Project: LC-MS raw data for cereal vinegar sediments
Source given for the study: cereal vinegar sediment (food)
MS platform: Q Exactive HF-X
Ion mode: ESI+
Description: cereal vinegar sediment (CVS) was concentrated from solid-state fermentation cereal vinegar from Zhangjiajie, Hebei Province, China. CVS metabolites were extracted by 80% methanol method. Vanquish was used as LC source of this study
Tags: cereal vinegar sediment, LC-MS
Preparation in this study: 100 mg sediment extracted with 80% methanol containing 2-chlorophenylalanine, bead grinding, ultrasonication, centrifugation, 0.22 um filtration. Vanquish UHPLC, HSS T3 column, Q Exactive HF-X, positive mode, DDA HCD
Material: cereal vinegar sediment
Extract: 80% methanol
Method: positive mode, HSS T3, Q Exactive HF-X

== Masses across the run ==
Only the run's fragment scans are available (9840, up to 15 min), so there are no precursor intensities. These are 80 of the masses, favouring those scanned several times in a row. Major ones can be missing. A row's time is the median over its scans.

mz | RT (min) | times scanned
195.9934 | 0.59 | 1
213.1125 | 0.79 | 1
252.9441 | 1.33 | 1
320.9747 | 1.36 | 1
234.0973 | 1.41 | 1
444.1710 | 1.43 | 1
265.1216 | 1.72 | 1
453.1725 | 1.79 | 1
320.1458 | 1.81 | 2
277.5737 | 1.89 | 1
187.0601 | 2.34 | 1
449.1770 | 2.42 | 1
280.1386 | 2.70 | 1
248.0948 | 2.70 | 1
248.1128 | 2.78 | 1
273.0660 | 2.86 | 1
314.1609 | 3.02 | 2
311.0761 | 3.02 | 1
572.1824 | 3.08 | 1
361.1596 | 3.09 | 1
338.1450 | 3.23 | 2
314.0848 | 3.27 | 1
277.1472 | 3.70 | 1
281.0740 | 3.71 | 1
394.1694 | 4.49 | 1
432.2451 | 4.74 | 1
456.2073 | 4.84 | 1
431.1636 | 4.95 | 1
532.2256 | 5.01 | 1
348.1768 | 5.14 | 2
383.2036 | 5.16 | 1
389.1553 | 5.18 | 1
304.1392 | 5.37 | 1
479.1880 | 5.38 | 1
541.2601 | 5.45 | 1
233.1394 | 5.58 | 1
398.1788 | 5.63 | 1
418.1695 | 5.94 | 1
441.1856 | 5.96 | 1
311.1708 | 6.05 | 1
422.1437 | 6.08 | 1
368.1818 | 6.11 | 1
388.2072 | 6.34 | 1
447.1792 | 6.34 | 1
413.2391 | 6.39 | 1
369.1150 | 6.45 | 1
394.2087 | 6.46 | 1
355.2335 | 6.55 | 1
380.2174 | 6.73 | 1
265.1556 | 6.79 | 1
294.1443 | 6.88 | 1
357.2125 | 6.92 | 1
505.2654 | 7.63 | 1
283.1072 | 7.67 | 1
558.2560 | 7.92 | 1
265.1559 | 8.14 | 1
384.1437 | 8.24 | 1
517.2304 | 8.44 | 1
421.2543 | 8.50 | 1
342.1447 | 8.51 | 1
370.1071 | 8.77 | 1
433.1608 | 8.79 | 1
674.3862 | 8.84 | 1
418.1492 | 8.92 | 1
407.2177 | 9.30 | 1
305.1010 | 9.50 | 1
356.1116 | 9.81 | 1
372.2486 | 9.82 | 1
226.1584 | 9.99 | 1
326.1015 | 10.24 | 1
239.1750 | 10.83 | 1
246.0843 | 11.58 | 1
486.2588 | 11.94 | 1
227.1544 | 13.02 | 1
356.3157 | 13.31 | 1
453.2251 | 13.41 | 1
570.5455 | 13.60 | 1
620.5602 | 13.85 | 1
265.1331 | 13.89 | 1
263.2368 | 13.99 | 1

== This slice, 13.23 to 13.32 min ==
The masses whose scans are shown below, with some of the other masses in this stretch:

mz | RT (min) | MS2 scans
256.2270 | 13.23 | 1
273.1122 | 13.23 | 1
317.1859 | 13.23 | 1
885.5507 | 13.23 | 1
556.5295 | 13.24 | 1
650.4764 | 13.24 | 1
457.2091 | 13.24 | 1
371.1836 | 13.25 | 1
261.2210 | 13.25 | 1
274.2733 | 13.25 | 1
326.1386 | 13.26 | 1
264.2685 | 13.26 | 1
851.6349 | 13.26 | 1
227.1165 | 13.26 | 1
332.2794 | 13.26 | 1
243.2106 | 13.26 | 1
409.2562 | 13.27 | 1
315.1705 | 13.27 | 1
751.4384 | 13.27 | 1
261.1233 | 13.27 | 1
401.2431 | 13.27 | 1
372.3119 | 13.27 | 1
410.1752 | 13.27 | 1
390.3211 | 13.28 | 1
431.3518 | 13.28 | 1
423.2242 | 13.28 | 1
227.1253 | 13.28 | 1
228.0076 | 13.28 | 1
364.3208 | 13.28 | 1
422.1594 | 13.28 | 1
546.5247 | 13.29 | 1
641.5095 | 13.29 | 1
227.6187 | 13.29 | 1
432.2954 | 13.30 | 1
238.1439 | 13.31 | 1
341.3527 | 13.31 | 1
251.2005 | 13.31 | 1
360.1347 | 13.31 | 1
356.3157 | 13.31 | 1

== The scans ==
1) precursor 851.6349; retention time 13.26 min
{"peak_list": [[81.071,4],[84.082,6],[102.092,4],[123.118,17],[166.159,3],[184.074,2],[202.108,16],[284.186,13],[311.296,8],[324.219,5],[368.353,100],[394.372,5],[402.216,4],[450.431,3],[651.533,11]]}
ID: Fragments with one fitting formula: 123.118 C9H15+, 84.082 C5H10N+.

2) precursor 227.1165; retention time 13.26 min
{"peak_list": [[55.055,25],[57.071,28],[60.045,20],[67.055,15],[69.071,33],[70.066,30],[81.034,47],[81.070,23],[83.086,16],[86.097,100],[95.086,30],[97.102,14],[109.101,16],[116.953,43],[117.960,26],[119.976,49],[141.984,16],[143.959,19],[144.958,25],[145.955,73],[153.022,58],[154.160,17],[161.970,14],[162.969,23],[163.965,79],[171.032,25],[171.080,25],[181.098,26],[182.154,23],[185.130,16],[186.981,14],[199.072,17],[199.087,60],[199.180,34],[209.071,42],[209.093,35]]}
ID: Losses from the precursor: C2H4 to 199.087, C2H8NO4P to 86.097. Fragments with one fitting formula: 109.101 C8H13+, 97.102 C7H13+, 95.086 C7H11+, 86.097 C5H12N+, 83.086 C6H11+, 81.070 C6H9+, 81.034 C5H5O+, 69.071 C5H9+, 67.055 C5H7+, 60.045 C2H6NO+, 55.055 C4H7+. Commonly read as 86.097 (leucine or isoleucine immonium), though other structures fit.

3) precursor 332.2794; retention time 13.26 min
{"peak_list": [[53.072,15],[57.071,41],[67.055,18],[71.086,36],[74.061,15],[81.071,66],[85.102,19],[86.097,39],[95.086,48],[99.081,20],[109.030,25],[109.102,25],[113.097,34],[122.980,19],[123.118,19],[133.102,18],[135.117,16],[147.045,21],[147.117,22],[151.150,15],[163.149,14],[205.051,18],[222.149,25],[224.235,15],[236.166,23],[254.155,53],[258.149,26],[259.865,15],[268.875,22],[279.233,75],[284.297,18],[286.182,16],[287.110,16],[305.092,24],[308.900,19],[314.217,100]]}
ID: Ion formula probably C18H38NO4+. (p = 0.86).
Annotated peaks:
279.233: C18H31O2+ loss of 2 H2O + NH3
163.149: C12H19+
151.150: C11H19+
147.117: C11H15+
135.117: C10H15+
133.102: C10H13+
123.118: C9H15+
113.097: C7H13O+
109.102: C8H13+
109.030: C6H5O2+
99.081: C6H11O+
95.086: C7H11+
85.102: C6H13+
81.071: C6H9+
71.086: C5H11+
67.055: C5H7+
57.071: C4H9+

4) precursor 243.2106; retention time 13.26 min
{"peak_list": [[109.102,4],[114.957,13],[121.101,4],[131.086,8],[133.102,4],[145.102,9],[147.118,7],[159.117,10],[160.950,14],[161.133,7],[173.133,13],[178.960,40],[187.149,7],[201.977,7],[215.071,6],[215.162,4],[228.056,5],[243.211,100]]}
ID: Ion formula C18H27+; adduct and structure open. Another ion of the same compound would help confirm this.

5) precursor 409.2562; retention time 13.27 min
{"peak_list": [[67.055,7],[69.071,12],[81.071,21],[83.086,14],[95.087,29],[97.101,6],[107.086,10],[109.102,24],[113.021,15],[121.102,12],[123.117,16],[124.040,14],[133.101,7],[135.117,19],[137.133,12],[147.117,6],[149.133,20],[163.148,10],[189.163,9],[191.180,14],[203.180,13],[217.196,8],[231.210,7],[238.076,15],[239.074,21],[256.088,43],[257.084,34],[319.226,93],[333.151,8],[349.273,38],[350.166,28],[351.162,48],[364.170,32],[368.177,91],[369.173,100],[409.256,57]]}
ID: Fragments with one fitting formula: 149.133 C11H17+, 147.117 C11H15+, 137.133 C10H17+, 135.117 C10H15+, 124.040 C6H6NO2+, 123.117 C9H15+, 121.102 C9H13+, 109.102 C8H13+, 107.086 C8H11+, 97.101 C7H13+, 83.086 C6H11+, 81.071 C6H9+, 67.055 C5H7+.

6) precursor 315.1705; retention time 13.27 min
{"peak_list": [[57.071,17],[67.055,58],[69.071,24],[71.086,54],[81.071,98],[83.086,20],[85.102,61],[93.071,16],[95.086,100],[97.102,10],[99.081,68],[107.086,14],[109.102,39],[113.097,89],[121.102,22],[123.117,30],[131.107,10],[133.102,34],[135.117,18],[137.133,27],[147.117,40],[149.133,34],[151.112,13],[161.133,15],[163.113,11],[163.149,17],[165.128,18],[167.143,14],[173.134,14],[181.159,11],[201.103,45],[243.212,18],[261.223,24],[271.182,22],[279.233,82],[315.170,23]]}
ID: Losses from the precursor: CO2 to 271.182. Tentative formulas, best first: C18H23N2O3+, score 0.57. If right, neutral C18H22N2O3, [M+H]+. Under C18H23N2O3+: assigned ions: 271.182 C17H23N2O+, 201.103 C12H13N2O+, 173.134 C13H17+, 167.143 C11H19O+, 165.128 C11H17O+, 163.149 C12H19+, 163.113 C11H15O+, 161.133 C12H17+, 151.112 C10H15O+, 149.133 C11H17+, 147.117 C11H15+, 137.133 C10H17+, 135.117 C10H15+, 133.102 C10H13+, 131.107 C7H15O2+, 123.117 C9H15+, 121.102 C9H13+, 113.097 C7H13O+, 109.102 C8H13+, 107.086 C8H11+, 99.081 C6H11O+, 97.102 C7H13+, 95.086 C7H11+, 93.071 C7H9+, 85.102 C6H13+, 83.086 C6H11+, 81.071 C6H9+, 71.086 C5H11+, 69.071 C5H9+, 67.055 C5H7+, 57.071 C4H9+.

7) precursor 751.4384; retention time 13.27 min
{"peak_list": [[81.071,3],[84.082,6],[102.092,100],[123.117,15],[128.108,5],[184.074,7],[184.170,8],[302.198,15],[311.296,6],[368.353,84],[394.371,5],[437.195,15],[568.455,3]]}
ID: Fragments with one fitting formula: 123.117 C9H15+, 102.092 C5H12NO+, 84.082 C5H10N+.

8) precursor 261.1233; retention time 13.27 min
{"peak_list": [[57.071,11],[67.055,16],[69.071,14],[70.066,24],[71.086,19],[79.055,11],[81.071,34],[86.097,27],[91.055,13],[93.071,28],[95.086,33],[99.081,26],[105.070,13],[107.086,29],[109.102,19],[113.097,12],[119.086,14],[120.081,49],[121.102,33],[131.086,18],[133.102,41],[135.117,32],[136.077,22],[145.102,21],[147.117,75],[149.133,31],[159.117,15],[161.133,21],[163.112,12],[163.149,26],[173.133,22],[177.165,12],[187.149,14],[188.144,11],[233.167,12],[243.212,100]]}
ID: Ion formula probably C14H17N2O3+. (p = 0.56).
Annotated peaks:
173.133: C13H17+ loss of CN2O3
163.112: C11H15O+ loss of C3H2N2O2
161.133: C12H17+ loss of C2N2O3
159.117: C12H15+ loss of C2H2N2O3
149.133: C11H17+ loss of C3N2O3
147.117: C11H15+ loss of C3H2N2O3
145.102: C11H13+ loss of C3H4N2O3
136.077: C8H10NO+ loss of C6H7NO2
135.117: C10H15+ loss of C4H2N2O3
133.102: C10H13+ loss of C4H4N2O3
131.086: C10H11+ loss of C4H6N2O3
121.102: C9H13+ loss of C5H4N2O3
120.081: C8H10N+ loss of C6H7NO3
119.086: C9H11+ loss of C5H6N2O3
113.097: C7H13O+ loss of C7H4N2O2
109.102: C8H13+ loss of C6H4N2O3
107.086: C8H11+ loss of C6H6N2O3
105.070: C8H9+ loss of C6H8N2O3
99.081: C6H11O+ loss of C8H6N2O2
95.086: C7H11+ loss of C7H6N2O3
93.071: C7H9+ loss of C7H8N2O3
91.055: C7H7+ loss of C7H10N2O3
86.097: C5H12N+ loss of C9H5NO3
81.071: C6H9+ loss of C8H8N2O3
79.055: C6H7+ loss of C8H10N2O3
71.086: C5H11+ loss of C9H6N2O3
70.066: C4H8N+ loss of C10H9NO3
69.071: C5H9+ loss of C9H8N2O3
67.055: C5H7+ loss of C9H10N2O3
57.071: C4H9+

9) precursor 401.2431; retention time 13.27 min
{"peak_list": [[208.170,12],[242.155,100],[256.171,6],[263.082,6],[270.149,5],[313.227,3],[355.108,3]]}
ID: Tentative formulas, best first: C23H33N2O4+, score 0.71. If right, neutral C23H32N2O4, [M+H]+. Under C23H33N2O4+: assigned product ions: 256.171 C17H22NO+, 242.155 C16H20NO+, 208.170 C13H22NO+.

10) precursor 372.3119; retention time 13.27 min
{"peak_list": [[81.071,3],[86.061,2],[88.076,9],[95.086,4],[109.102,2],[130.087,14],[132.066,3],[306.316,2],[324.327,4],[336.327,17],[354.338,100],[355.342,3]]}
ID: Ion formula C21H42NO4+; adduct and structure open. Much of the strong signal is not assigned to this ion.

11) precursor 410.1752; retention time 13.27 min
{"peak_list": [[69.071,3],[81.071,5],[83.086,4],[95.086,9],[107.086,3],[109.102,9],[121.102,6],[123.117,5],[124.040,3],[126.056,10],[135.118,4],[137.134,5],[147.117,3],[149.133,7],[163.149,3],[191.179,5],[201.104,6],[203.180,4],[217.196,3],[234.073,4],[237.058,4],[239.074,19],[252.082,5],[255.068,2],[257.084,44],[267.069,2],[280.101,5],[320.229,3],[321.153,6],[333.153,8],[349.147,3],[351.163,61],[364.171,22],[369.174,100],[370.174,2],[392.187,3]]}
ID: Losses from the precursor: CH2O2 to 364.171. Tentative formulas, best first: C27H24NO3+, score 0.86; C19H28N3O5S+, score 0.14. If right, neutral C27H23NO3, [M+H]+. Under C27H24NO3+: fragments: 364.171 C26H22NO+, 252.082 C19H10N+, 135.118 C10H15+, 126.056 C6H8NO2+, 123.117 C9H15+, 121.102 C9H13+, 109.102 C8H13+, 95.086 C7H11+, 81.071 C6H9+.

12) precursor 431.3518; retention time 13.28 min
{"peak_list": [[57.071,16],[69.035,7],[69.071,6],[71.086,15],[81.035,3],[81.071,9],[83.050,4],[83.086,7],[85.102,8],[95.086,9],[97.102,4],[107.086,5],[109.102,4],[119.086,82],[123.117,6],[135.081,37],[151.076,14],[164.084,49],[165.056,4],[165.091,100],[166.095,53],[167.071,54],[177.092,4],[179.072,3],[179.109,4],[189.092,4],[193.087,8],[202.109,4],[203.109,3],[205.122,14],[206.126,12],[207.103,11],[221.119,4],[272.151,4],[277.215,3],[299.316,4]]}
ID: Ion formula C28H47O3+; adduct and structure open. A better scan would help confirm this. (p = 0.92).
Annotated peaks:
221.119: C13H17O3+
207.103: C12H15O3+
205.122: C13H17O2+
193.087: C11H13O3+
189.092: C12H13O2+
167.071: C9H11O3+
165.091: C10H13O2+
165.056: C9H9O3+
164.084: C10H12O2+•
151.076: C9H11O2+
135.081: C9H11O+
123.117: C9H15+
119.086: C9H11+
109.102: C8H13+
107.086: C8H11+
95.086: C7H11+
85.102: C6H13+
83.086: C6H11+
81.071: C6H9+
71.086: C5H11+
69.071: C5H9+
69.035: C4H5O+
57.071: C4H9+

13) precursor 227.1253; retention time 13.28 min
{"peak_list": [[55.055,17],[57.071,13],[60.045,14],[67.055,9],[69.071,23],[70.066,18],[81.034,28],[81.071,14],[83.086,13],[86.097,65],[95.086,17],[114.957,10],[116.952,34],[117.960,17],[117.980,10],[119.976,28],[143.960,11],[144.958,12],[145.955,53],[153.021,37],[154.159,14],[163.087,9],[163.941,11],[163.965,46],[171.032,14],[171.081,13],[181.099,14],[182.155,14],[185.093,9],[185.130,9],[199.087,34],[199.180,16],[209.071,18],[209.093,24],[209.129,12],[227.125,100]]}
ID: Fragments with one fitting formula: 83.086 C6H11+, 57.071 C4H9+.

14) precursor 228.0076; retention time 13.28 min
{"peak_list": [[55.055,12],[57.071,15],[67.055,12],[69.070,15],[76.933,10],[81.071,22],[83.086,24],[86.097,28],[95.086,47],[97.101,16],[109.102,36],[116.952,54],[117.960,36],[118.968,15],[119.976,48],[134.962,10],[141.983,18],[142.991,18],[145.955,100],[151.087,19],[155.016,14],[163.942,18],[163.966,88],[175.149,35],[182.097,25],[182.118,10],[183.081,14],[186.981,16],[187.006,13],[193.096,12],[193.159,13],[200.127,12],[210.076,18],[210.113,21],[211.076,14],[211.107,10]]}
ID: No confident match or formula.

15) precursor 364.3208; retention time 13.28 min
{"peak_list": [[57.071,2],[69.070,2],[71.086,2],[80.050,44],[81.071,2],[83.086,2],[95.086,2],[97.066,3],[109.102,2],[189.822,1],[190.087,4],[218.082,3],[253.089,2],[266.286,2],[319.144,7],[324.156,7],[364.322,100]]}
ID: Ion formula probably C23H42NO2+. (p = 0.67).
Annotated peaks:
364.322: precursor
266.286: C18H36N+ loss of C5H6O2
97.066: C6H9O+
95.086: C7H11+
81.071: C6H9+
80.050: C5H6N+
71.086: C5H11+
69.070: C5H9+
57.071: C4H9+

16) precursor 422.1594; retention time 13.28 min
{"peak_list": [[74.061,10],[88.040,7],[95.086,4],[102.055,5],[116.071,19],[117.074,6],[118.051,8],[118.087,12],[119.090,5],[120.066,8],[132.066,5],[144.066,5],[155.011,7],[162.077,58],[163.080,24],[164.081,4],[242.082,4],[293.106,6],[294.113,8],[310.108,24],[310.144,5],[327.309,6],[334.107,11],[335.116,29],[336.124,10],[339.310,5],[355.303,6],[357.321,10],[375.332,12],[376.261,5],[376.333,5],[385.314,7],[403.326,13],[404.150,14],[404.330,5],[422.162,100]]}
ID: Ion formula probably C24H24NO6+. (p = 0.79).
Annotated peaks:
422.162: precursor
336.124: C20H18NO4+ loss of C4H6O2
335.116: C20H17NO4+•
310.108: C18H16NO4+ loss of C6H8O2
294.113: C18H16NO3+ loss of C6H8O3
242.082: C14H12NO3+ loss of C10H12O3
162.077: C6H12NO4+
144.066: C6H10NO3+
132.066: C5H10NO3+
120.066: C4H10NO3+
118.087: C5H12NO2+
118.051: C4H8NO3+
116.071: C5H10NO2+
102.055: C4H8NO2+
95.086: C7H11+
88.040: C3H6NO2+
74.061: C3H8NO+

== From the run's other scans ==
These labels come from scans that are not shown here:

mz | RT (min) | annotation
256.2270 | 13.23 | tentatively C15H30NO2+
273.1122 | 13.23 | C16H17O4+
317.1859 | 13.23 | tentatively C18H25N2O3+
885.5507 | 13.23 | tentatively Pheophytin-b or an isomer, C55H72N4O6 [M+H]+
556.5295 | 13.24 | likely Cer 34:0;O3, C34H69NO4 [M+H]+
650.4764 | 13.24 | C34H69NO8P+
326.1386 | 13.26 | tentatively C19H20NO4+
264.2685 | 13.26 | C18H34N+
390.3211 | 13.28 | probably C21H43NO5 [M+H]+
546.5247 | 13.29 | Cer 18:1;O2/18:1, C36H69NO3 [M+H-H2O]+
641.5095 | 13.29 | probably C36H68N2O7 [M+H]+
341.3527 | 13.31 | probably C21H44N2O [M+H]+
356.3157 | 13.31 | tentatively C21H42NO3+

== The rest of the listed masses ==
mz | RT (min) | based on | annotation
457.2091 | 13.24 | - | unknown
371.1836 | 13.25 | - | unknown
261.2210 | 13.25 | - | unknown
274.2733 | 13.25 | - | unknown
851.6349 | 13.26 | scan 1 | unknown
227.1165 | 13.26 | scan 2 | unknown
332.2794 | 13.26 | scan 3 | tentatively C18H38NO4+
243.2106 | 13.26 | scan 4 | probably C18H27+
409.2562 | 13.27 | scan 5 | unknown
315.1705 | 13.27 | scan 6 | unknown
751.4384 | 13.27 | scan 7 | unknown
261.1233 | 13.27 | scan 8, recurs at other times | tentatively C14H17N2O3+ (perhaps background, or a peak's tail)
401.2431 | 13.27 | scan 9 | unknown
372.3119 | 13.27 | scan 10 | probably C21H42NO4+ (the spectrum may be mixed)
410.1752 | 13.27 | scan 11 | unknown
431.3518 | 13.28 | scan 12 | probably C28H47O3+
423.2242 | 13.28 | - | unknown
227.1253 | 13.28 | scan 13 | unknown
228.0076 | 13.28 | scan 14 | unknown
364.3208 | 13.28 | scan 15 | tentatively C23H42NO2+
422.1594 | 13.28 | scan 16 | tentatively C24H24NO6+
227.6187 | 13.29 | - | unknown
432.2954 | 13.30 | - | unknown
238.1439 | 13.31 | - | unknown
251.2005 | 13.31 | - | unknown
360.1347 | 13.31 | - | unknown